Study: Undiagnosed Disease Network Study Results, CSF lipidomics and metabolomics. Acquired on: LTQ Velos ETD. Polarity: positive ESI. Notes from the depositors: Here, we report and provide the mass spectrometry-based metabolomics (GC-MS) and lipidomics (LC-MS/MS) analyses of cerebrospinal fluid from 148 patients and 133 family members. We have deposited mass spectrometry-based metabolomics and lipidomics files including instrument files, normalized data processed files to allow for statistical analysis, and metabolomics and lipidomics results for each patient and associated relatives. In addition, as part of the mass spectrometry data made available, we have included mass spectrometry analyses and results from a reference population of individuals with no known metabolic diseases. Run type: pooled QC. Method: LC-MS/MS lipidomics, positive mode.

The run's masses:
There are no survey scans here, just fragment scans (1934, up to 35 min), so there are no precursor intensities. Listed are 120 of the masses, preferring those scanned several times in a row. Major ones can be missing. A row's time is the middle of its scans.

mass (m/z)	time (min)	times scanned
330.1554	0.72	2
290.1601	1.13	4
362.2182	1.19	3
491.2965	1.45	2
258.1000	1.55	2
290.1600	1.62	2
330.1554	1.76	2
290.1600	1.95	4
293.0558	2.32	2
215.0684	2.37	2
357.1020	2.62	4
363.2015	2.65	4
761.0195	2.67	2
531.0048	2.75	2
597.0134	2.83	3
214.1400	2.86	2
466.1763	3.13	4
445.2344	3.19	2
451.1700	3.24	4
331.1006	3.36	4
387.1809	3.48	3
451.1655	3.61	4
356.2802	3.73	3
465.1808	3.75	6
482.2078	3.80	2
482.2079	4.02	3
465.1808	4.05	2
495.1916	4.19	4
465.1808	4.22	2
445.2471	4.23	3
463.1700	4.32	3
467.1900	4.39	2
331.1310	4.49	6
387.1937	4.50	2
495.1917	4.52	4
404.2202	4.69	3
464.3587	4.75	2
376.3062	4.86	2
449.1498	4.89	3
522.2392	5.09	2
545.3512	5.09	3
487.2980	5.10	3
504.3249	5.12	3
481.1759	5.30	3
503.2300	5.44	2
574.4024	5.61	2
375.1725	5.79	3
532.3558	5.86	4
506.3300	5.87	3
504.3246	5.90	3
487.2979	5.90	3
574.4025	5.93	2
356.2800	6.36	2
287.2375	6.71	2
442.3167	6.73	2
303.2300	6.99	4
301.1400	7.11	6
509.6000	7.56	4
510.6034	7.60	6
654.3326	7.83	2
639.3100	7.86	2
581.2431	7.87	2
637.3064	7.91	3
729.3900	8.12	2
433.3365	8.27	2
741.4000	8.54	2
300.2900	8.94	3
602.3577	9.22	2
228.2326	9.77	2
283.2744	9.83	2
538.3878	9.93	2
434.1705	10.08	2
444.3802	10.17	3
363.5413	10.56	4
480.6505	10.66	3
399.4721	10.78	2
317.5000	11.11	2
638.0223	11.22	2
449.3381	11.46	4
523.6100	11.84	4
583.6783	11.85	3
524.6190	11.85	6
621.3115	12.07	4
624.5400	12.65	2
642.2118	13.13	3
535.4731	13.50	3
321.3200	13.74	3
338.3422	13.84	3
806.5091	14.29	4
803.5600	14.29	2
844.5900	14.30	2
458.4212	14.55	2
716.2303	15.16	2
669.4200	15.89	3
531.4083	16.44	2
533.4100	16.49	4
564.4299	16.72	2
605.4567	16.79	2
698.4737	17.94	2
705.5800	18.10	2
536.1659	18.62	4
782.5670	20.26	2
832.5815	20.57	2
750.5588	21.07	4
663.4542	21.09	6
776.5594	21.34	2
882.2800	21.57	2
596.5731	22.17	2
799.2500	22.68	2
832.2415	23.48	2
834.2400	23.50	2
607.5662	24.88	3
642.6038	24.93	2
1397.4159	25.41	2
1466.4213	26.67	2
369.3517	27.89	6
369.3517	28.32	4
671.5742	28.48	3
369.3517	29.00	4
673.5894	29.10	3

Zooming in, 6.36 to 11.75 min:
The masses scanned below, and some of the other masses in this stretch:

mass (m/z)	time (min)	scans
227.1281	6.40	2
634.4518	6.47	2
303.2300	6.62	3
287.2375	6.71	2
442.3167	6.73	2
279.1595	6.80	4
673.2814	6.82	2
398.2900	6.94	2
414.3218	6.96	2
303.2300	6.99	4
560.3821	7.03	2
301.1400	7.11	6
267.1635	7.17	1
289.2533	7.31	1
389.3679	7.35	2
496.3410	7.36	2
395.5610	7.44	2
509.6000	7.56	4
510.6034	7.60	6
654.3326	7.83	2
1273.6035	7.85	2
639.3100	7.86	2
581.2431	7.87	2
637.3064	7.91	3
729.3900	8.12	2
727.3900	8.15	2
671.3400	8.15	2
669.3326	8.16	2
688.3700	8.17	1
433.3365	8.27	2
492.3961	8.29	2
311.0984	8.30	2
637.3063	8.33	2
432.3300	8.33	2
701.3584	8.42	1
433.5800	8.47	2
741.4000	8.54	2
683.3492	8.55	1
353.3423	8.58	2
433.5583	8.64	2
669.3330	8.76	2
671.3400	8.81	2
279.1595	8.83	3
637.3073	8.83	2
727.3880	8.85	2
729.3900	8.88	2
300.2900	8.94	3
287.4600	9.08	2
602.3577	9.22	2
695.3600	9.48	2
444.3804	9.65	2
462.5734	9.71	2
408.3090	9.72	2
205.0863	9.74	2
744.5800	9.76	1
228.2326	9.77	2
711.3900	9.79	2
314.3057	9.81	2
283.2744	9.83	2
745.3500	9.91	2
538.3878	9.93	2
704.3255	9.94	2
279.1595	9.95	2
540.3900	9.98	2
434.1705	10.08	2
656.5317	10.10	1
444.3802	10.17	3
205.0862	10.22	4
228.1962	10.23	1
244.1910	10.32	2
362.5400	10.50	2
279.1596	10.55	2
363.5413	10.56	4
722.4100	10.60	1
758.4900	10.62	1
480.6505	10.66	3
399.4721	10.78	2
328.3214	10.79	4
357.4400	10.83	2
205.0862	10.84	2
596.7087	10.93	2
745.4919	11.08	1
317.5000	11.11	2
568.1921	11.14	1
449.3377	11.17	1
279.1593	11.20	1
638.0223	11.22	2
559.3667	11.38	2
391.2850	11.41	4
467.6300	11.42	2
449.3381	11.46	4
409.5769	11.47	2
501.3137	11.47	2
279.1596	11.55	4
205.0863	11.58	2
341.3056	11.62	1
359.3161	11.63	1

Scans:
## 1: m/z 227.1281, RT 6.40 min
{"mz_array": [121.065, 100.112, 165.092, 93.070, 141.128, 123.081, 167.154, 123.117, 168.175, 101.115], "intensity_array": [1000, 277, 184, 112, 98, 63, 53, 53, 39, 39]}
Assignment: Ion C12H19O4+, likely [M+H]+ of C12H18O4; structure open.
Candidates for C12H18O4 [M+H]+, with the chance of each:
- 2-[2-(2-phenoxyethoxy)ethoxy]ethanol, OCCOCCOCCOc1ccccc1, p=24%
- not listed, p=76%
Peak assignments:
- 93.070: C7H9+
- 121.065: C8H9O+
- 123.081: C8H11O+
- 123.117: C9H15+
- 141.128: C9H17O+ loss of C3H2O3
- 165.092: C10H13O2+ loss of C2H6O2

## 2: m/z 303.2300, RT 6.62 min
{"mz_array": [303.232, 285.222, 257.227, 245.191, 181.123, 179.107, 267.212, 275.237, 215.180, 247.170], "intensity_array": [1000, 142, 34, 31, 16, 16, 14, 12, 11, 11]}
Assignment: Tentative composition C20H31O2+.
Peak assignments:
- 179.107: C11H15O2+
- 181.123: C11H17O2+
- 215.180: C16H23+ loss of C4H8O2
- 245.191: C17H25O+ loss of C3H6O
- 247.170: C16H23O2+ loss of C4H8
- 257.227: C19H29+ loss of CH2O2
- 267.212: C20H27+ loss of 2 H2O
- 275.237: C19H31O+ loss of CO
- 285.222: C20H29O+ loss of H2O
- 303.232: precursor

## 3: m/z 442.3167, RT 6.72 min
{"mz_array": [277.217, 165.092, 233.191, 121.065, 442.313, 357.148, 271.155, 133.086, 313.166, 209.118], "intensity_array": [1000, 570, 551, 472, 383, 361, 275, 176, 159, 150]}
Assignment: Ion C24H44NO6+, likely [M+NH4]+ of C24H40O6; structure open. Likely class: Benzene and substituted derivatives.
Peak assignments:
- 121.065: C8H9O+
- 165.092: C10H13O2+
- 209.118: C12H17O3+
- 233.191: C16H25O+
- 271.155: C14H23O5+
- 277.217: C18H29O2+
- 313.166: C16H25O6+
- 442.313: precursor

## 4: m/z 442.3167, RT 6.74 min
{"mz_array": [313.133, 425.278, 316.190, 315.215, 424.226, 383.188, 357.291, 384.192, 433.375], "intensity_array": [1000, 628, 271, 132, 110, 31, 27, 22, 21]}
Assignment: Ion formula C24H44NO6+; adduct and structure open. This scan alone may not settle the call.

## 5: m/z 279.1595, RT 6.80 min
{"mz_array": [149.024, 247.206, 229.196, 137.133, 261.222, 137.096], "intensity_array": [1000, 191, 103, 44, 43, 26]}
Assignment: Ion C16H23O4+, likely [M+H]+ of C16H22O4; structure open. Likely class: Benzene and substituted derivatives.
Candidates for C16H22O4 [M+H]+, with the chance of each:
- Dibutyl phthalate, CCCCOC(=O)c1ccccc1C(=O)OCCCC, p=16%
- Octyl hydrogen phthalate, CCCCCCCCOC(=O)c1ccccc1C(=O)O, p=4%
- Diisobutyl phthalate, CC(C)COC(=O)c1ccccc1C(=O)OCC(C)C, p=4%
- not listed, p=76%
Peak assignments:
- 137.133: C10H17+
- 149.024: C8H5O3+

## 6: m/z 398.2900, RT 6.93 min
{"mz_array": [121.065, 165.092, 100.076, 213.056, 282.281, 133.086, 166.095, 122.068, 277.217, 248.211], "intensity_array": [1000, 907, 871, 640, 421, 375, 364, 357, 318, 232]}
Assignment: Ion formula C22H40NO5+; adduct and structure open.
Peak assignments:
- 121.065: C8H9O+
- 165.092: C10H13O2+
- 277.217: C18H29O2+
- 282.281: C18H36NO+

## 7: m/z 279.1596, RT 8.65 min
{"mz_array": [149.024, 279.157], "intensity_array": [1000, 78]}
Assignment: Ion C16H23O4+, likely [M+H]+ of C16H22O4; structure open.
Candidates for C16H22O4 [M+H]+, with the chance of each:
- Diisobutyl phthalate, CC(C)COC(=O)c1ccccc1C(=O)OCC(C)C, p=23%
- Octyl hydrogen phthalate, CCCCCCCCOC(=O)c1ccccc1C(=O)O, p=6%
- Dibutyl phthalate, CCCCOC(=O)c1ccccc1C(=O)OCCCC, p=6%
- not listed, p=65%
Peak assignments:
- 149.024: C8H5O3+
- 279.157: precursor

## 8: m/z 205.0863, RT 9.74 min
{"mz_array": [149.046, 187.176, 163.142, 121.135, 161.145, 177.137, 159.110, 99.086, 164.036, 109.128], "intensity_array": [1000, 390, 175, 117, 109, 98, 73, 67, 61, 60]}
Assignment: Tentative composition C12H13O3+. This scan alone may not settle the call. Some main peaks are unassigned, so the spectrum may be mixed.

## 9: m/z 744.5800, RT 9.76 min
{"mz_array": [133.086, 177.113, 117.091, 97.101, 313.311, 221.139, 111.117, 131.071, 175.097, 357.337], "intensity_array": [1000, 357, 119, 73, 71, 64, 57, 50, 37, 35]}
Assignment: [M+NH4]+ of C38H78O12; a weak lead is CCCCCCCCCCCCCCCCOCCOCCOCCOCCOCCOCCOCCOCCOCCOCCOCCO or something close to it. Likely class: Organooxygen compounds.
Peak assignments:
- 97.101: C7H13+
- 111.117: C8H15+
- 117.091: C6H13O2+
- 131.071: C6H11O3+
- 133.086: C6H13O3+
- 177.113: C8H17O4+
- 221.139: C10H21O5+
- 313.311: C20H41O2+

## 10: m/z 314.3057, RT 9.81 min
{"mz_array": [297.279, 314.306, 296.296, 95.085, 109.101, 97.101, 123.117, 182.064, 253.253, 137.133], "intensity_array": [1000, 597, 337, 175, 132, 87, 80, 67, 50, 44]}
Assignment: [M+H]+ of Heptadecanoyl Ethanolamide (C19H39NO2); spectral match. C(CCCCCCCCCCC)CCCCC(=O)NCCO In shorthand, NAE 17:0. Chain isomers are possible. Belongs to Organonitrogen compounds.
Peak assignments:
- 95.085: C7H11+
- 97.101: C7H13+
- 109.101: C8H13+
- 123.117: C9H15+
- 253.253: C17H33O+ loss of C2H7NO
- 296.296: C19H38NO+ loss of H2O
- 297.279: C19H37O2+ loss of NH3
- 314.306: precursor

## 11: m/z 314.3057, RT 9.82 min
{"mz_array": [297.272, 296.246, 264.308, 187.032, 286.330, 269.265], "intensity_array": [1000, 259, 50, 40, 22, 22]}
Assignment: Tentative composition C19H40NO2+. This scan alone may not settle the call. Some main peaks are unassigned, so the spectrum may be mixed.

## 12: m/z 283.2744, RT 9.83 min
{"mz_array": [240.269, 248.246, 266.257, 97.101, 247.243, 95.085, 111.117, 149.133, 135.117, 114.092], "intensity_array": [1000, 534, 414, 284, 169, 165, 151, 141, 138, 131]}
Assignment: Neutral losses: HNCO to 240.269. By mass alone: 111.117 C8H15+, 97.101 C7H13+, 95.085 C7H11+.

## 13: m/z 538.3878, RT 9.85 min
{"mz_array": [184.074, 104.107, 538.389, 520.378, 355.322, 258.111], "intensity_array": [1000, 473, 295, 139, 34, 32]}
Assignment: Fragments are those of a lysophosphatidylcholine. Mass fits LPC 19:0, C27H56NO7P, as [M+H]+. The spectrum gives chain length, not branching or attachment site.
Peak assignments:
- 104.107: C5H14NO+
- 184.074: C5H15NO4P+
- 520.378: C27H55NO6P+ loss of H2O
- 538.389: precursor

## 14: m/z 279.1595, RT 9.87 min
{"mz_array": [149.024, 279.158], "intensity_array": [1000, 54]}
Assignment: Ion C16H23O4+, likely [M+H]+ of C16H22O4; structure open. Likely class: Benzene and substituted derivatives.
Peak assignments:
- 149.024: C8H5O3+
- 279.158: precursor

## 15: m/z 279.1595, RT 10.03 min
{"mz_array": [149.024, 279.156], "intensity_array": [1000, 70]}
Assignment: Ion C16H23O4+, likely [M+H]+ of C16H22O4; structure open. Likely class: Benzene and substituted derivatives.
Candidates for C16H22O4 [M+H]+, with the chance of each:
- Dibutyl phthalate, CCCCOC(=O)c1ccccc1C(=O)OCCCC, p=34%
- Diisobutyl phthalate, CC(C)COC(=O)c1ccccc1C(=O)OCC(C)C, p=5%
- Octyl hydrogen phthalate, CCCCCCCCOC(=O)c1ccccc1C(=O)O, p=5%
- not listed, p=56%
Peak assignments:
- 149.024: C8H5O3+

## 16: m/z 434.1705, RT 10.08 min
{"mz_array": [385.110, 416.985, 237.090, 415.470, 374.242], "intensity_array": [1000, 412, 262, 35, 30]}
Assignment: Tentative composition C22H26F2N3O2S+. This scan alone may not settle the call. Some main peaks are unassigned, so the spectrum may be mixed.

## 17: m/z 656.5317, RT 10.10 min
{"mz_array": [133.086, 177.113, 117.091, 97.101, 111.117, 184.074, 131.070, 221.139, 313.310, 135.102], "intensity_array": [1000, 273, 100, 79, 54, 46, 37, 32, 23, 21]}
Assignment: [M+NH4]+ of C34H70O10; a weak lead is CCCCCCCCCCCCCCCCOCCOCCOCCOCCOCCOCCOCCOCCOCCO or something close to it. Likely class: Organooxygen compounds.
Peak assignments:
- 97.101: C7H13+
- 111.117: C8H15+
- 117.091: C6H13O2+

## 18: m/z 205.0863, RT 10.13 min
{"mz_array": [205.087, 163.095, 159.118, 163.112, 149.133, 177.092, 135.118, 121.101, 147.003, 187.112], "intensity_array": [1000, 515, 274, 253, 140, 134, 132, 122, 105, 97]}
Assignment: Tentative composition C12H13O3+. This scan alone may not settle the call.

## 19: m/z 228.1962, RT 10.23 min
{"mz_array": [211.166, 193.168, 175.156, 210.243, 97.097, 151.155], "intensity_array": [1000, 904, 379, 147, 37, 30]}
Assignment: Ion formula C13H26NO2+; adduct and structure open. This scan alone may not settle the call. Some main peaks are unassigned, so the spectrum may be mixed.

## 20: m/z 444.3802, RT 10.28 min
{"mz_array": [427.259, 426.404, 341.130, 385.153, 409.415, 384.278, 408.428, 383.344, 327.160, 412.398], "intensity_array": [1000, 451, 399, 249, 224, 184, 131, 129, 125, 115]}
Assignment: Reads as siloxane background ion. This scan alone may not settle the call.

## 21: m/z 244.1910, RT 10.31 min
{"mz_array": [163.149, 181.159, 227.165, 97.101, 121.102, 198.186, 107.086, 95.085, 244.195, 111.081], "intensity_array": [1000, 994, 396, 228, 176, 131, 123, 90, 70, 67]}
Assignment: Ion formula C13H26NO3+; adduct and structure open.
Peak assignments:
- 95.085: C7H11+
- 97.101: C7H13+
- 107.086: C8H11+
- 111.081: C7H11O+
- 121.102: C9H13+
- 163.149: C12H19+
- 181.159: C12H21O+ loss of CH5NO2
- 198.186: C12H24NO+ loss of CH2O2
- 227.165: C13H23O3+ loss of NH3

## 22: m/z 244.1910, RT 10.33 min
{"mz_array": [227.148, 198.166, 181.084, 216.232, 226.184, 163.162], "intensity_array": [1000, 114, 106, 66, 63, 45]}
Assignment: Ion formula C13H26NO3+; adduct and structure open. This scan alone may not settle the call. Some main peaks are unassigned, so the spectrum may be mixed.

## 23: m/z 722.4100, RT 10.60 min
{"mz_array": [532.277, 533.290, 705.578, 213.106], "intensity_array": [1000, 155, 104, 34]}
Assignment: Ion C42H57N3NaO6+, likely [M+Na]+ of C42H57N3O6; structure open. Likely class: Benzene and substituted derivatives. This scan alone may not settle the call.

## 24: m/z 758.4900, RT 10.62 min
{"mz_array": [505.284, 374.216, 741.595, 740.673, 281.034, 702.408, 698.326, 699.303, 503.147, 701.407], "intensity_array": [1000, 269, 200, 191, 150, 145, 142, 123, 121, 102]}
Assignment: Candidate ion formulas, none certain: C36H72NO15+, score 0.19.

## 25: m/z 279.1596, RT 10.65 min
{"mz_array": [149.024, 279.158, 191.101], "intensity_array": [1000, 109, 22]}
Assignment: Ion C16H23O4+, likely [M+H]+ of C16H22O4; structure open. Likely class: Benzene and substituted derivatives.
Peak assignments:
- 149.024: C8H5O3+
- 279.158: precursor

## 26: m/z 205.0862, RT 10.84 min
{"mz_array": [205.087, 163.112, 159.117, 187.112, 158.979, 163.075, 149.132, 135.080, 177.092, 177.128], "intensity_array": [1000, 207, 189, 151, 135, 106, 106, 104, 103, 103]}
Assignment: Tentative composition C12H13O3+.

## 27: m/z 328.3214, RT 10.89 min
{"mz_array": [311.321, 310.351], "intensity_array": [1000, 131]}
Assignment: Ion formula C20H42NO2+; adduct and structure open. This scan alone may not settle the call.
Candidates for C20H41NO2 [M+H]+, with the chance of each:
- N,N-Dimethylsphingosine, CCCCCCCCCCCCCC=CC(O)C(CO)N(C)C, p=23%
- 6-(tetradecylamino)hexanoic acid, CCCCCCCCCCCCCCNCCCCCC(=O)O, p=3%
- not listed, p=74%

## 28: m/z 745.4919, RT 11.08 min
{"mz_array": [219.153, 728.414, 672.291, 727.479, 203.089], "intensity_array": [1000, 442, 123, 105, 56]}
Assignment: Tentative composition C44H65N4O6+. This ion alone may not settle the call. Some main peaks are unassigned, so the spectrum may be mixed.

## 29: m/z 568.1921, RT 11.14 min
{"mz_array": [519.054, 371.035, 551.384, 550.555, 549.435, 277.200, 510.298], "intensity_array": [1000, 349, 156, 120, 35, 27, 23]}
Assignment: Reads as siloxane background ion. This scan alone may not settle the call.

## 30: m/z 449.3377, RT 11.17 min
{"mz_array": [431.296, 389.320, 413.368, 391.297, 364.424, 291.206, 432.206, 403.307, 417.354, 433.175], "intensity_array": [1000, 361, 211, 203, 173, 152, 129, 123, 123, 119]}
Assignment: Tentative composition C26H45N2O4+.

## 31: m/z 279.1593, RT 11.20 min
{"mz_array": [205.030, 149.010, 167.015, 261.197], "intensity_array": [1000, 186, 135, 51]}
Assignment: Ion formula C16H23O4+; adduct and structure open. This scan alone may not settle the call. Some main peaks are unassigned, so the spectrum may be mixed.

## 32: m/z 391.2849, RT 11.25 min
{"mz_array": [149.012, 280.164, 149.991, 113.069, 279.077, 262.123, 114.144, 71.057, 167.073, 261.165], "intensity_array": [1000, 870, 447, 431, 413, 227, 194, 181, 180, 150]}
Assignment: Tentative composition C24H39O4+. This scan alone may not settle the call. Some main peaks are unassigned, so the spectrum may be mixed.

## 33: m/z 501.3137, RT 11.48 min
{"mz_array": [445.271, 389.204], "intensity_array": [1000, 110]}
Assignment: Tentative composition C30H46O4P+. This scan alone may not settle the call. Some main peaks are unassigned, so the spectrum may be mixed.

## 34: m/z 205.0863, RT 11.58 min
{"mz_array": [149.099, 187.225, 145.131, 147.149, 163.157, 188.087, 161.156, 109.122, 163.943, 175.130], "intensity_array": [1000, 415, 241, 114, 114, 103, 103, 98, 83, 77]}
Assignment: Tentative composition C12H13O3+. This scan alone may not settle the call. Some main peaks are unassigned, so the spectrum may be mixed.

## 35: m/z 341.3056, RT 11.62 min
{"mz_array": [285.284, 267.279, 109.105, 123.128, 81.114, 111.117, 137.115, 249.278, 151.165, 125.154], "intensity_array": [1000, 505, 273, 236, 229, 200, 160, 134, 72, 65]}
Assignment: Tentative composition C21H41O3+.

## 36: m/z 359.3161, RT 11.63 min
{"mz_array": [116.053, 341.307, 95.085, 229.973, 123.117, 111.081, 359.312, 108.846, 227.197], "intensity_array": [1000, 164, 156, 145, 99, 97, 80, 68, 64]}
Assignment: Ion formula C21H43O4+; adduct and structure open.

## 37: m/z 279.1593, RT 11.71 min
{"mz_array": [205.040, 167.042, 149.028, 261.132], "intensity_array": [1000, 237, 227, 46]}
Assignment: Tentative composition C16H23O4+. Some main peaks are unassigned, so the spectrum may be mixed.

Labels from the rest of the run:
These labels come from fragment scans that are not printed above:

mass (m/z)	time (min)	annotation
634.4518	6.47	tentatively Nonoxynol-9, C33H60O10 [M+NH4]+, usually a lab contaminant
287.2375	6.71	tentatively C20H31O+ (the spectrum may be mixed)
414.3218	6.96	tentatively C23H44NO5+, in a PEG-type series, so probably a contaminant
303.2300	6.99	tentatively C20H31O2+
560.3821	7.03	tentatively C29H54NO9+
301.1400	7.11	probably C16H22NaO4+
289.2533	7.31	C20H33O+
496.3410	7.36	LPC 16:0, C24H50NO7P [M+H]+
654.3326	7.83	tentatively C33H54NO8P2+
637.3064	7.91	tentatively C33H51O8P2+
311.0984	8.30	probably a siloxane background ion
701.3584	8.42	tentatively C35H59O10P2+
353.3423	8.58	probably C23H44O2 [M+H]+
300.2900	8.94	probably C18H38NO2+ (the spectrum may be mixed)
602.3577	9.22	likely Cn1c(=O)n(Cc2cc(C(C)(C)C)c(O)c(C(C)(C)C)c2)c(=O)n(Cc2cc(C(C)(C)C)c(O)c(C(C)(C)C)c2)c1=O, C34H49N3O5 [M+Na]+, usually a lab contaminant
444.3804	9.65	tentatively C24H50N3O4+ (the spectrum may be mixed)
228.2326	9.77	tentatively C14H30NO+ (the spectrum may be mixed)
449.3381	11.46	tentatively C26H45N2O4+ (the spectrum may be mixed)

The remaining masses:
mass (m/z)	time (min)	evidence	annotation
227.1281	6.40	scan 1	probably C12H18O4 [M+H]+
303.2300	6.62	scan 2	tentatively C20H31O2+
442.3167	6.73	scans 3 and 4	probably C24H40O6 [M+NH4]+
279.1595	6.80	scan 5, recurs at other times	probably C16H22O4 [M+H]+ (perhaps background, or a peak's tail)
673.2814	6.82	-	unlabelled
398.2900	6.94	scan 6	C22H40NO5+
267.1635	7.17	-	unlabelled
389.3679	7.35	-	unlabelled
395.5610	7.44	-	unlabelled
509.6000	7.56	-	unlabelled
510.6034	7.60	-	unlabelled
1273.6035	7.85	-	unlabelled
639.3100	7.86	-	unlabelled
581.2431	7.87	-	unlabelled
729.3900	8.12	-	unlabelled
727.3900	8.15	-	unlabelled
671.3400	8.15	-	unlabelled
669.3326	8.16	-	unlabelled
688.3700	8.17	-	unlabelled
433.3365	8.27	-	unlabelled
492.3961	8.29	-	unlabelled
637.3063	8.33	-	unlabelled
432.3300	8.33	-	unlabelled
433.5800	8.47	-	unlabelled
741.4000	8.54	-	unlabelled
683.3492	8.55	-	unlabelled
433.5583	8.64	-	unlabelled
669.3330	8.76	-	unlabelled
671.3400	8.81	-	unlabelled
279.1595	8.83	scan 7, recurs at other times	probably C16H22O4 [M+H]+ (perhaps background, or a peak's tail)
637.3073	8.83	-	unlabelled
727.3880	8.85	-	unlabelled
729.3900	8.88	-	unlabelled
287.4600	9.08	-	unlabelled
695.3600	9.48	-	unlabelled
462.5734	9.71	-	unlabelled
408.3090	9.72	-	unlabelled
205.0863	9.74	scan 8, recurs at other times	tentatively C12H13O3+ (the spectrum may be mixed) (perhaps background, or a peak's tail)
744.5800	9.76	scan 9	tentatively CCCCCCCCCCCCCCCCOCCOCCOCCOCCOCCOCCOCCOCCOCCOCCOCCO or an isomer, C38H78O12 [M+NH4]+, usually a lab contaminant
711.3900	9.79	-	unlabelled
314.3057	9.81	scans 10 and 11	putatively Heptadecanoyl Ethanolamide or an isomer, C19H39NO2 [M+H]+
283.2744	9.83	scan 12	unlabelled
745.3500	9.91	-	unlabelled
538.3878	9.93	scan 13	LPC 19:0, C27H56NO7P [M+H]+
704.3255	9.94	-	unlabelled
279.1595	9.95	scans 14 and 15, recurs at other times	probably C16H22O4 [M+H]+ (perhaps background, or a peak's tail)
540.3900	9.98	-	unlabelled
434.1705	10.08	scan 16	tentatively C22H26F2N3O2S+ (the spectrum may be mixed)
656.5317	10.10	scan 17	tentatively CCCCCCCCCCCCCCCCOCCOCCOCCOCCOCCOCCOCCOCCOCCO or an isomer, C34H70O10 [M+NH4]+, usually a lab contaminant
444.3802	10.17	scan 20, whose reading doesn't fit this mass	unlabelled
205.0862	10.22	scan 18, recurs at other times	tentatively C12H13O3+ (perhaps background, or a peak's tail)
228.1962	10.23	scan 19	probably C13H26NO2+ (the spectrum may be mixed)
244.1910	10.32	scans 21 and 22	C13H26NO3+
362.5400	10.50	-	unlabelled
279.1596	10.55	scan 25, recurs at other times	probably C16H22O4 [M+H]+ (perhaps background, or a peak's tail)
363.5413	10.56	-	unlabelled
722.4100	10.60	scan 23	probably C42H57N3O6 [M+Na]+
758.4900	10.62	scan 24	unlabelled
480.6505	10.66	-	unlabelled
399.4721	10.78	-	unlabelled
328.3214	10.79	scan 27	probably C20H42NO2+
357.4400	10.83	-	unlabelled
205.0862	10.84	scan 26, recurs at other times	tentatively C12H13O3+ (perhaps background, or a peak's tail)
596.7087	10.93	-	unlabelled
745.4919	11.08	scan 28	tentatively C44H65N4O6+ (the spectrum may be mixed)
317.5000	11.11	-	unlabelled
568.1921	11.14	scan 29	probably a siloxane background ion
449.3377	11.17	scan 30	tentatively C26H45N2O4+
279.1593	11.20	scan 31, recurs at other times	probably C16H23O4+ (the spectrum may be mixed) (perhaps background, or a peak's tail)
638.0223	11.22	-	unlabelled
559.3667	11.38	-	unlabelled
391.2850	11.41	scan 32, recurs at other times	tentatively C24H39O4+ (the spectrum may be mixed) (perhaps background, or a peak's tail)
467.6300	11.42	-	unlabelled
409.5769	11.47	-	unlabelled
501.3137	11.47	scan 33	tentatively C30H46O4P+ (the spectrum may be mixed)
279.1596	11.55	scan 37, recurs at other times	tentatively C16H23O4+ (the spectrum may be mixed) (perhaps background, or a peak's tail)
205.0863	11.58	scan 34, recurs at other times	tentatively C12H13O3+ (the spectrum may be mixed) (perhaps background, or a peak's tail)
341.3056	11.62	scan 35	tentatively C21H41O3+
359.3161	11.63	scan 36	probably C21H43O4+